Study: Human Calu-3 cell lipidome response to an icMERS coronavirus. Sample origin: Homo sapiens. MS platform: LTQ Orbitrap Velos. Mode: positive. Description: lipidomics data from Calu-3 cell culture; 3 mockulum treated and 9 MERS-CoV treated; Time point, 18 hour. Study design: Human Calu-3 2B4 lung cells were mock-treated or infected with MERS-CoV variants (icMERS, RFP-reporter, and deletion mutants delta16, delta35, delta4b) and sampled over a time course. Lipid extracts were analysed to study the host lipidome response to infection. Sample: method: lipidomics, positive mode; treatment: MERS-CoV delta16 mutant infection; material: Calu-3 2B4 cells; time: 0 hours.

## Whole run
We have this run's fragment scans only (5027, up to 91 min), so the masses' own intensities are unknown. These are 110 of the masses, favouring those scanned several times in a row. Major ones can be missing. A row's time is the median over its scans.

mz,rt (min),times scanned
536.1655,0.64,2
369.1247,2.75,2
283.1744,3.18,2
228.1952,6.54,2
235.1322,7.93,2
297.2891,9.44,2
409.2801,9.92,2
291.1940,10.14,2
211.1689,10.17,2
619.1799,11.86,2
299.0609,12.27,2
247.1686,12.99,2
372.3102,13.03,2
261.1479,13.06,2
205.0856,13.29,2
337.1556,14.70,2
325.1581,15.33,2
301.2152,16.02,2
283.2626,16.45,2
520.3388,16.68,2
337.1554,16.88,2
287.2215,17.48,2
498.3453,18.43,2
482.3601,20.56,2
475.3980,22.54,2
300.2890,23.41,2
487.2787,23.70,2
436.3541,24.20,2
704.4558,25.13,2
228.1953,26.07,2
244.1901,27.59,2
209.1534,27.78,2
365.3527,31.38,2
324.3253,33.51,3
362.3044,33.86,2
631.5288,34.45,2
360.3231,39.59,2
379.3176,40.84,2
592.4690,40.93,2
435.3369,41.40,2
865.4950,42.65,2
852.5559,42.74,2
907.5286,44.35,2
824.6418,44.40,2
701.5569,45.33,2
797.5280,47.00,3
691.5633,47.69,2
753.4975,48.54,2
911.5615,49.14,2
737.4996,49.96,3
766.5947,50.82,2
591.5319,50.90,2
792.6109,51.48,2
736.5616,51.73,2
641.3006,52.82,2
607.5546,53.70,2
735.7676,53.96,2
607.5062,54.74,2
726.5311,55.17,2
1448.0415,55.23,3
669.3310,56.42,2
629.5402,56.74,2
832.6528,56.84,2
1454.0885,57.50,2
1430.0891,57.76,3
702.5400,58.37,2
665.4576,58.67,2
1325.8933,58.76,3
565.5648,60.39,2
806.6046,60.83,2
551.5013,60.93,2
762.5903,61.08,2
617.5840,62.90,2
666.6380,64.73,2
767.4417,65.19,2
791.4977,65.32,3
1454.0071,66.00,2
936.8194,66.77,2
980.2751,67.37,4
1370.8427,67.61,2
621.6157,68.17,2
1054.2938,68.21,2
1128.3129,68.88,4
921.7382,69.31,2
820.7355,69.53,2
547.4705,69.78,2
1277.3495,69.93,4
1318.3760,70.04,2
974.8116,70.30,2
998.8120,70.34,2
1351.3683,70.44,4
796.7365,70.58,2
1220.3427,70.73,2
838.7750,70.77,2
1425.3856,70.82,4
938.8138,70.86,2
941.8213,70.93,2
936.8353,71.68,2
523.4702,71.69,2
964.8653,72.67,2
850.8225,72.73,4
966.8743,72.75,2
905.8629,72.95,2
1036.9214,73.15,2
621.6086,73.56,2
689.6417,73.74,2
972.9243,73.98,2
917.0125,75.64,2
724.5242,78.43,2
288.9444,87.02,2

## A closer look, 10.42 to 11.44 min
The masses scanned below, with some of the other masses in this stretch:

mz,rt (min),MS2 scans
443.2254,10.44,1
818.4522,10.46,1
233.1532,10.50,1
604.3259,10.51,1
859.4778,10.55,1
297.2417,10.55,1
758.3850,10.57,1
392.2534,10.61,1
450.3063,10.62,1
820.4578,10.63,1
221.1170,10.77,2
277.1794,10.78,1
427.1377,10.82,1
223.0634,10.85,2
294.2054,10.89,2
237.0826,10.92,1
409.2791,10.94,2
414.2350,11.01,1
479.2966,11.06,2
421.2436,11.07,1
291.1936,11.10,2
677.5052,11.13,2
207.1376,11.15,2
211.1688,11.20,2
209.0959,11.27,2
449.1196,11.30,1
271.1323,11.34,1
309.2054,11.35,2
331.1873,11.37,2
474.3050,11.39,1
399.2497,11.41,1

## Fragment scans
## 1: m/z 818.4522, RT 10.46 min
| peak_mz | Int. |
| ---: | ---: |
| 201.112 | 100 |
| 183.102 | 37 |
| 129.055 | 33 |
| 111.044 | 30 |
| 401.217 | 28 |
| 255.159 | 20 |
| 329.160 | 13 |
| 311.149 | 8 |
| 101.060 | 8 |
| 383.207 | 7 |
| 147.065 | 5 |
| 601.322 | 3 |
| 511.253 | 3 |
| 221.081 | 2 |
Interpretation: [M+NH4]+ of C40H64O16; best candidate, uncertain: O=C1CCCCC(=O)OCCCCOC(=O)CCCCC(=O)OCCCCOC(=O)CCCCC(=O)OCCCCOC(=O)CCCCC(=O)OCCCCO1.
Assigned peaks:
- m/z 101.060 C5H9O2+
- m/z 111.044 C6H7O2+
- m/z 129.055 C6H9O3+
- m/z 147.065 C6H11O4+
- m/z 183.102 C10H15O3+
- m/z 201.112 C10H17O4+
- m/z 255.159 C14H23O4+
- m/z 311.149 C16H23O6+
- m/z 329.160 C16H25O7+
- m/z 383.207 C20H31O7+
- m/z 401.217 C20H33O8+
Possible structures for C40H64O16 [M+NH4]+ (probability):
- O=C1CCCCC(=O)OCCCCOC(=O)CCCCC(=O)OCCCCOC(=O)CCCCC(=O)OCCCCOC(=O)CCCCC(=O)OCCCCO1, p=61%
- something else, p=39%

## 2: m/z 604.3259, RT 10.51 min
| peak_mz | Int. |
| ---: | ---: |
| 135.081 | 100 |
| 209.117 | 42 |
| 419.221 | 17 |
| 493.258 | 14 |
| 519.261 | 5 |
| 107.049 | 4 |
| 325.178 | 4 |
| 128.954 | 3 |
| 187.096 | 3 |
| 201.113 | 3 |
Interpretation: C36H46NO7+; most likely C36H42O7 as [M+NH4]+. No structure assigned.
Assigned peaks:
- m/z 135.081 C9H11O+
- m/z 209.117 C12H17O3+
- m/z 419.221 C27H31O4+ (loss of C9H15NO3)
- m/z 493.258 C30H37O6+ (loss of C6H9NO)
Possible structures for C36H42O7 [M+NH4]+ (probability):
- CC(C)(c1ccc(O)cc1)c1ccc(OCC(O)COc2ccc(C(C)(C)c3ccc(OCC(O)CO)cc3)cc2)cc1, p=53%
- something else, p=47%

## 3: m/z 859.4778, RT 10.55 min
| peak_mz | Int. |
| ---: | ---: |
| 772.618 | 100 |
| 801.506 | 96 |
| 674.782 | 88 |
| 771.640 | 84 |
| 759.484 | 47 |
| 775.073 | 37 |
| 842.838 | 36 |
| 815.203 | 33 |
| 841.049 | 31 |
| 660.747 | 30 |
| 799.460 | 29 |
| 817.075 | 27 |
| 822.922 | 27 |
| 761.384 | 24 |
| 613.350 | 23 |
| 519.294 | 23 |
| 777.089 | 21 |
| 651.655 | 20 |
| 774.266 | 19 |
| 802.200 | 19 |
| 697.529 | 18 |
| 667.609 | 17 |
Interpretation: Tentative composition C42H71N2O16+. This ion alone may not settle the call. Some main peaks are unassigned, so the spectrum may be mixed.

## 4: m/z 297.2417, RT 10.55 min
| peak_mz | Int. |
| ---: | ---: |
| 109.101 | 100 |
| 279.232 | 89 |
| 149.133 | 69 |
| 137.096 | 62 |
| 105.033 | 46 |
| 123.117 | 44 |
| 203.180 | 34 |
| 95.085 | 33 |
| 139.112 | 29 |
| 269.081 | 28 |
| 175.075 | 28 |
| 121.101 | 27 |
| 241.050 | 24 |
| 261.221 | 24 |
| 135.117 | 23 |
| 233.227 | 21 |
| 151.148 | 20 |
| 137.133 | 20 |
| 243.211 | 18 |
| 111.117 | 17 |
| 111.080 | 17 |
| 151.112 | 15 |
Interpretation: Composition C18H33O3+; not identified further.
Assigned peaks:
- m/z 95.085 C7H11+
- m/z 105.033 C7H5O+
- m/z 109.101 C8H13+ (loss of C10H20O3)
- m/z 111.080 C7H11O+ (loss of C11H22O2)
- m/z 111.117 C8H15+ (loss of C10H18O3)
- m/z 121.101 C9H13+ (loss of C9H20O3)
- m/z 123.117 C9H15+ (loss of C9H18O3)
- m/z 135.117 C10H15+ (loss of C8H18O3)
- m/z 137.096 C9H13O+ (loss of C9H20O2)
- m/z 137.133 C10H17+ (loss of C8H16O3)
- m/z 139.112 C9H15O+ (loss of C9H18O2)
- m/z 149.133 C11H17+ (loss of C7H16O3)
- m/z 151.112 C10H15O+ (loss of C8H18O2)
- m/z 151.148 C11H19+ (loss of C7H14O3)
- m/z 203.180 C15H23+
- m/z 233.227 C17H29+ (loss of CH2O2 + H2O)
- m/z 243.211 C18H27+ (loss of 3 H2O)
- m/z 261.221 C18H29O+ (loss of 2 H2O)
- m/z 279.232 C18H31O2+ (loss of H2O)

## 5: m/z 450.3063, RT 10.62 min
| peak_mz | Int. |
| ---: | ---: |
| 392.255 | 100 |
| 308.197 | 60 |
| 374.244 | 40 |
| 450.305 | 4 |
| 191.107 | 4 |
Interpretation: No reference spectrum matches. No formula scored well.

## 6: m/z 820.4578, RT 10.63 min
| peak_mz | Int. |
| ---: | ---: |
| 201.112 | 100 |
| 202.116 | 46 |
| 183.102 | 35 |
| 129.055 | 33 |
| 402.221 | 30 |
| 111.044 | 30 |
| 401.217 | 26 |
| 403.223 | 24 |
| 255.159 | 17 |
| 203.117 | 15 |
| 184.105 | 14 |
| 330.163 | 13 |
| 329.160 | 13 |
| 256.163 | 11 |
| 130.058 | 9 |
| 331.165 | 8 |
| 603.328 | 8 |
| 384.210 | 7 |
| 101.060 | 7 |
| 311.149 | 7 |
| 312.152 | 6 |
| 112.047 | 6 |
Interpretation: Tentative composition C40H68NO16+. What was isolated is the M+2 isotope of that ion.

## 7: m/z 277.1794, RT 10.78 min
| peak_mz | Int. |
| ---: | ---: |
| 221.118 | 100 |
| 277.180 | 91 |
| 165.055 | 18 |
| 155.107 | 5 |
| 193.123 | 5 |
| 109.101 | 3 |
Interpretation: Composition C17H25O3+; not identified further.
Assigned peaks:
- m/z 155.107 C9H15O2+ (loss of C8H10O)
- m/z 165.055 C9H9O3+ (loss of C8H16)
- m/z 193.123 C12H17O2+ (loss of C5H8O)
- m/z 221.118 C13H17O3+ (loss of C4H8)
- m/z 277.180 C17H25O3+ (precursor)

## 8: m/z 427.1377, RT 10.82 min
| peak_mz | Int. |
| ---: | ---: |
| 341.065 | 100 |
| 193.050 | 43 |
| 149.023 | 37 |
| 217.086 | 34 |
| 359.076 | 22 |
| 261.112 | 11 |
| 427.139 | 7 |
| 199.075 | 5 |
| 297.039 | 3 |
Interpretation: Tentative composition C23H23O8+.
Assigned peaks:
- m/z 149.023 C8H5O3+
- m/z 193.050 C10H9O4+
- m/z 199.075 C13H11O2+
- m/z 217.086 C13H13O3+
- m/z 261.112 C15H17O4+ (loss of C8H6O4)
- m/z 341.065 C18H13O7+ (loss of C5H10O)
- m/z 359.076 C18H15O8+ (loss of C5H8)
- m/z 427.139 C23H23O8+ (precursor)

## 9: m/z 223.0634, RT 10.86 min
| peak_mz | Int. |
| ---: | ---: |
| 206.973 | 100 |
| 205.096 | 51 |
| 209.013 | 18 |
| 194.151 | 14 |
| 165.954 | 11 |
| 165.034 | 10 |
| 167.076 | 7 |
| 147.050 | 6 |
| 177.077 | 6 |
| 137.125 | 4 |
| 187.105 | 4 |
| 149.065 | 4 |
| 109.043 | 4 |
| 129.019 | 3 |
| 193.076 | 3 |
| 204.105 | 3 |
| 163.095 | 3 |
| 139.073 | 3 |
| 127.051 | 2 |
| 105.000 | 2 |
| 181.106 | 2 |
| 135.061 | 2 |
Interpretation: Reads as siloxane background ion. A better scan would help confirm this.

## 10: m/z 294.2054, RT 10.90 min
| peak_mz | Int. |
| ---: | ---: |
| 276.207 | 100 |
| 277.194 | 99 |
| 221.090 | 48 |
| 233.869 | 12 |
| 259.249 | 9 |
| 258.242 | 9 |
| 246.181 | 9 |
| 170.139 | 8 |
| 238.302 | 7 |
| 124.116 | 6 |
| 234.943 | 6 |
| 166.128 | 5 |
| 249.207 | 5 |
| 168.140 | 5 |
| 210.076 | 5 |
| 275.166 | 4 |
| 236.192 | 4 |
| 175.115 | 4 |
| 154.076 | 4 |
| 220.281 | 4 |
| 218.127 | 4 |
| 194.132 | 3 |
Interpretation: Tentative composition C17H28NO3+. Some main peaks are unassigned, so the spectrum may be mixed.

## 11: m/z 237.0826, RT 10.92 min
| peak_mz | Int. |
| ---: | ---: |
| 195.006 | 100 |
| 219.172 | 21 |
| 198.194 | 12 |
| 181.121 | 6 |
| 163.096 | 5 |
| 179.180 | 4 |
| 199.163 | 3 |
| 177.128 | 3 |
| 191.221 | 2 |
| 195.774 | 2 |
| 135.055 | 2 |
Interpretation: Reads as inorganic or metal-containing ion. A better scan would help confirm this.

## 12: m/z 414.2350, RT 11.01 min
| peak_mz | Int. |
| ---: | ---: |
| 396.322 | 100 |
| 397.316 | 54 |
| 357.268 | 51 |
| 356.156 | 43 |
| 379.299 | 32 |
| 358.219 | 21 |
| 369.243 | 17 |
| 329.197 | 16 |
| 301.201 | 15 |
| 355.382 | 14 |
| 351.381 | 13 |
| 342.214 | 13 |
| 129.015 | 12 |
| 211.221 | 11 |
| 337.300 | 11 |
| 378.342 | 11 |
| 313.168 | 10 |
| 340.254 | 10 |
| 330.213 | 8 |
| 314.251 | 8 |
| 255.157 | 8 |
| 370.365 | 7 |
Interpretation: Composition C21H33N3NaO4+; not identified further. This ion alone may not settle the call.

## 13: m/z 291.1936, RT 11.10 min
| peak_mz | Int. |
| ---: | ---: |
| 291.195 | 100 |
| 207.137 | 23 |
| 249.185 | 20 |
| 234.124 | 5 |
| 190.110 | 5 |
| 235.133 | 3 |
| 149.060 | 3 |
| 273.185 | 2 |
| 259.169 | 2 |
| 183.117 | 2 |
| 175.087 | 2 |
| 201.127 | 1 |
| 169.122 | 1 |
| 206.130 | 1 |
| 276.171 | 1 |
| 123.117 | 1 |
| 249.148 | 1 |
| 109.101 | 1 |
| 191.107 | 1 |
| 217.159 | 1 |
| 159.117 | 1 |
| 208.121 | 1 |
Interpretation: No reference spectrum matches. No formula scored well. Losses from the precursor: C2H2O to 249.185. Small ions: 169.122 C10H17O2+, 123.117 C9H15+.

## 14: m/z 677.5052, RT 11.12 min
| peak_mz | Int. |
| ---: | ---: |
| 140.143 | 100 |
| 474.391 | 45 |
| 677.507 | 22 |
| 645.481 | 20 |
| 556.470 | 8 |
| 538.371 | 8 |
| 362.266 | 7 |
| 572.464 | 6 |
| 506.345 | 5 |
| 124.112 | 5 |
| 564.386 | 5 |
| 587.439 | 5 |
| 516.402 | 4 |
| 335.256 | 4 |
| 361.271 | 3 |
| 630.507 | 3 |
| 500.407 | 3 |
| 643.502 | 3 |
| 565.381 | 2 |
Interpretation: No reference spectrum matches. Ranked ion formulas (unconfirmed): C37H70N2NaO7+, score 0.15. Losses from the precursor: CH4O to 645.481. Small ions: 140.143 C9H18N+, 124.112 C8H14N+.

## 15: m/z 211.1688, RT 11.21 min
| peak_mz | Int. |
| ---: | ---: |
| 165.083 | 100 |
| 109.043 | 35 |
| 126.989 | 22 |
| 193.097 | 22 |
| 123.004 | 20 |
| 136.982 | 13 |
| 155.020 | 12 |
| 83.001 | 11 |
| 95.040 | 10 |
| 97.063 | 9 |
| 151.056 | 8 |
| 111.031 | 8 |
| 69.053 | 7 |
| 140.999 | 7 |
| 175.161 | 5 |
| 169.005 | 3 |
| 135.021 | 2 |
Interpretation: Composition C13H23O2+; not identified further. A better scan would help confirm this. Some main peaks are unassigned, so the spectrum may be mixed.

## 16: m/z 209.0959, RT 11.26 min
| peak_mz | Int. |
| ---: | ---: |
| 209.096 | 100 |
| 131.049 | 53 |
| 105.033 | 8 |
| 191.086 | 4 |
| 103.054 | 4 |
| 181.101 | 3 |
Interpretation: Level 2: Chalcone | C15H12O | [M+H]+ | O=C(C=Cc1ccccc1)c1ccccc1. Compound class: Phenylpropanoids and polyketides > Linear 1,3-diarylpropanoids.
Assigned peaks:
- m/z 103.054 C8H7+ (loss of C7H6O)
- m/z 105.033 C7H5O+ benzoyl
- m/z 131.049 C9H7O+ (loss of C6H6)
- m/z 181.101 C14H13+ (loss of CO)
- m/z 191.086 C15H11+ (loss of H2O)
- m/z 209.096 C15H13O+ (precursor)

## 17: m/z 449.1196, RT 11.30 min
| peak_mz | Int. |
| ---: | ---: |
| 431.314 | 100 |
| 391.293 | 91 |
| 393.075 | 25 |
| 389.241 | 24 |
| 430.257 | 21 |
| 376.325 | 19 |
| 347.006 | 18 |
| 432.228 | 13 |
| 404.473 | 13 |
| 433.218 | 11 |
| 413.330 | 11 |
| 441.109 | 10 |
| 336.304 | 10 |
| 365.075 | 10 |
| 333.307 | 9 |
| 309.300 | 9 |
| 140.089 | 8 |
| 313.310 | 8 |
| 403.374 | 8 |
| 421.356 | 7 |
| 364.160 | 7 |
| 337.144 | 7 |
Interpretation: Tentative composition C23H22NaO8+. Some main peaks are unassigned, so the spectrum may be mixed.

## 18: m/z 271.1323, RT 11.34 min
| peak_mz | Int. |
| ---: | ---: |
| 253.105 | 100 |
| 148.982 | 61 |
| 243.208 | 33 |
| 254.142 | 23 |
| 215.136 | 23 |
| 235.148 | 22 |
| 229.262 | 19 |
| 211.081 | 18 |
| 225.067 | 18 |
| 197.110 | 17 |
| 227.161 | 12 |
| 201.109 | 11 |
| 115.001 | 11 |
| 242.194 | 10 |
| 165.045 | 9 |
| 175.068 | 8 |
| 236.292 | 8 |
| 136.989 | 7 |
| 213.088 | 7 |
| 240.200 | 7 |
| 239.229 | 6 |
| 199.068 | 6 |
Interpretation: Tentative composition C17H19O3+. A better scan would help confirm this. Some main peaks are unassigned, so the spectrum may be mixed.

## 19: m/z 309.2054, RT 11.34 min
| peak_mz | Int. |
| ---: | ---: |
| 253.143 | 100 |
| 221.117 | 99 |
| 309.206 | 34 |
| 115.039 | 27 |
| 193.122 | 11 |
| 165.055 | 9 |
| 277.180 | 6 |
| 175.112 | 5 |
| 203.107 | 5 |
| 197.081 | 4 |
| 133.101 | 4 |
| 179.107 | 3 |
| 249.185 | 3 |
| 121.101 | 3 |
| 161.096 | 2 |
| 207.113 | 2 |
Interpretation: Composition C18H29O4+; not identified further.
Assigned peaks:
- m/z 115.039 C5H7O3+ (loss of C13H22O)
- m/z 165.055 C9H9O3+ (loss of C9H20O)
- m/z 175.112 C12H15O+ (loss of C6H14O3)
- m/z 193.122 C12H17O2+ (loss of C6H12O2)
- m/z 197.081 C10H13O4+ (loss of C8H16)
- m/z 221.117 C13H17O3+ (loss of C5H12O)
- m/z 253.143 C14H21O4+ (loss of C4H8)
- m/z 277.180 C17H25O3+ (loss of CH4O)
- m/z 309.206 C18H29O4+ (precursor)

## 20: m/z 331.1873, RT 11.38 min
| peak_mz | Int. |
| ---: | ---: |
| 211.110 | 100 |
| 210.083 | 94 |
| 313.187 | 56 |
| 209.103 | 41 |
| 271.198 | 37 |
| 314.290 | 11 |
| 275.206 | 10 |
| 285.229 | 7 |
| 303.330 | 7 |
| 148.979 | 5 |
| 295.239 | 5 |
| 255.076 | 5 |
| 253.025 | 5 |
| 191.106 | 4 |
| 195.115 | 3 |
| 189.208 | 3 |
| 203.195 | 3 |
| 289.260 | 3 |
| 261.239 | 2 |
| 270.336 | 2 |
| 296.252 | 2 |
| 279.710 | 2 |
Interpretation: Composition C18H28NaO4+; not identified further. This ion alone may not settle the call. Some main peaks are unassigned, so the spectrum may be mixed.

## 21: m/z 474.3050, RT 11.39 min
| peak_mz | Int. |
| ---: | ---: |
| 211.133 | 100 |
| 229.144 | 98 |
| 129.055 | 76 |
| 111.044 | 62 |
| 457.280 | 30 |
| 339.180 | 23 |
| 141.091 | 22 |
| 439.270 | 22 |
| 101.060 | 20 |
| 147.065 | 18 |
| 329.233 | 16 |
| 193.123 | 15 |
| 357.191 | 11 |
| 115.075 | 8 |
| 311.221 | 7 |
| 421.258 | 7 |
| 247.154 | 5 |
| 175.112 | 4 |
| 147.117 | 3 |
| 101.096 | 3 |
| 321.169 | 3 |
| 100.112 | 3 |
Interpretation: Composition C24H44NO8+; not identified further.
Assigned peaks:
- m/z 101.060 C5H9O2+
- m/z 111.044 C6H7O2+
- m/z 115.075 C6H11O2+
- m/z 129.055 C6H9O3+
- m/z 141.091 C8H13O2+
- m/z 147.065 C6H11O4+
- m/z 193.123 C12H17O2+
- m/z 211.133 C12H19O3+
- m/z 229.144 C12H21O4+
- m/z 247.154 C12H23O5+
- m/z 311.221 C18H31O4+ (loss of C6H13NO4)
- m/z 329.233 C18H33O5+ (loss of C6H11NO3)
- m/z 357.191 C18H29O7+ (loss of C6H15NO)
- m/z 421.258 C24H37O6+ (loss of 2 H2O + NH3)
- m/z 439.270 C24H39O7+ (loss of H2O + NH3)
- m/z 457.280 C24H41O8+ (loss of NH3)

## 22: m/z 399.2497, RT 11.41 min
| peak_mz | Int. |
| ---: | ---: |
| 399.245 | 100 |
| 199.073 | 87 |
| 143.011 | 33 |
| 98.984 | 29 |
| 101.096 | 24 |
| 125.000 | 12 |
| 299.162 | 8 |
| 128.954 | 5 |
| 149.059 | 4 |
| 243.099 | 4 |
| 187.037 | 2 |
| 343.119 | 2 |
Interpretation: [M+H]+ of C18H39O7P, probably Tri(butoxyethyl)phosphate, CCCCOCCOP(=O)(OCCOCCCC)OCCOCCCC. Class: Organic phosphoric acids and derivatives.
Assigned peaks:
- m/z 98.984 H4O4P+
- m/z 101.096 C6H13O+
- m/z 125.000 C2H6O4P+
- m/z 143.011 C2H8O5P+
- m/z 149.059 C9H9O2+
- m/z 199.073 C6H16O5P+
- m/z 243.099 C8H20O6P+ (loss of C10H20O)
- m/z 299.162 C12H28O6P+ (loss of C6H12O)
Possible structures for C18H39O7P [M+H]+ (probability):
- Tri(butoxyethyl)phosphate, CCCCOCCOP(=O)(OCCOCCCC)OCCOCCCC, p=89%
- something else, p=11%

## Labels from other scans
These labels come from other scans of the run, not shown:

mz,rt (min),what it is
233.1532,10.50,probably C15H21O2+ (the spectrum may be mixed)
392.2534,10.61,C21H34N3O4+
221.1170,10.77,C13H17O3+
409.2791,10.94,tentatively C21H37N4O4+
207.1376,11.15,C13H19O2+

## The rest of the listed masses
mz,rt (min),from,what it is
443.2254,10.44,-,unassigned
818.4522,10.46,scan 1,"tentatively O=C1CCCCC(=O)OCCCCOC(=O)CCCCC(=O)OCCCCOC(=O)CCCCC(=O)OCCCCOC(=O)CCCCC(=O)OCCCCO1, C40H64O16 [M+NH4]+, usually a lab contaminant"
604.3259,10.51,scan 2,probably C36H42O7 [M+NH4]+
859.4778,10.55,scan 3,tentatively C42H71N2O16+ (the spectrum may be mixed)
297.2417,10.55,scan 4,C18H33O3+
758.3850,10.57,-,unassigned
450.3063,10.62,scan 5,unassigned
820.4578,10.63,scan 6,perhaps an isotope peak of C40H68NO16+
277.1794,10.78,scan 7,C17H25O3+
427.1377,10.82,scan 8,tentatively C23H23O8+
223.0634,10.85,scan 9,probably a siloxane background ion
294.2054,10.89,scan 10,tentatively C17H28NO3+ (the spectrum may be mixed)
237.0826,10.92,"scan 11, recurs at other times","probably an inorganic or metal-containing ion (perhaps background, or a peak's tail)"
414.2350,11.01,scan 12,probably C21H33N3NaO4+
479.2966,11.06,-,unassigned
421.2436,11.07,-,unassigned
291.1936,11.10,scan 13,unassigned
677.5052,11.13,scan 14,unassigned
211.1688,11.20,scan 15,probably C13H23O2+ (the spectrum may be mixed)
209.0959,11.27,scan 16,"putatively Chalcone, C15H12O [M+H]+"
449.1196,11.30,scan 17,tentatively C23H22NaO8+ (the spectrum may be mixed)
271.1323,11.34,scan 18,tentatively C17H19O3+ (the spectrum may be mixed)
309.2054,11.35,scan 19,C18H29O4+
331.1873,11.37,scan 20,probably C18H28NaO4+ (the spectrum may be mixed)
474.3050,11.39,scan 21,C24H44NO8+
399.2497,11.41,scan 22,"likely Tri(butoxyethyl)phosphate, C18H39O7P [M+H]+, usually a lab contaminant"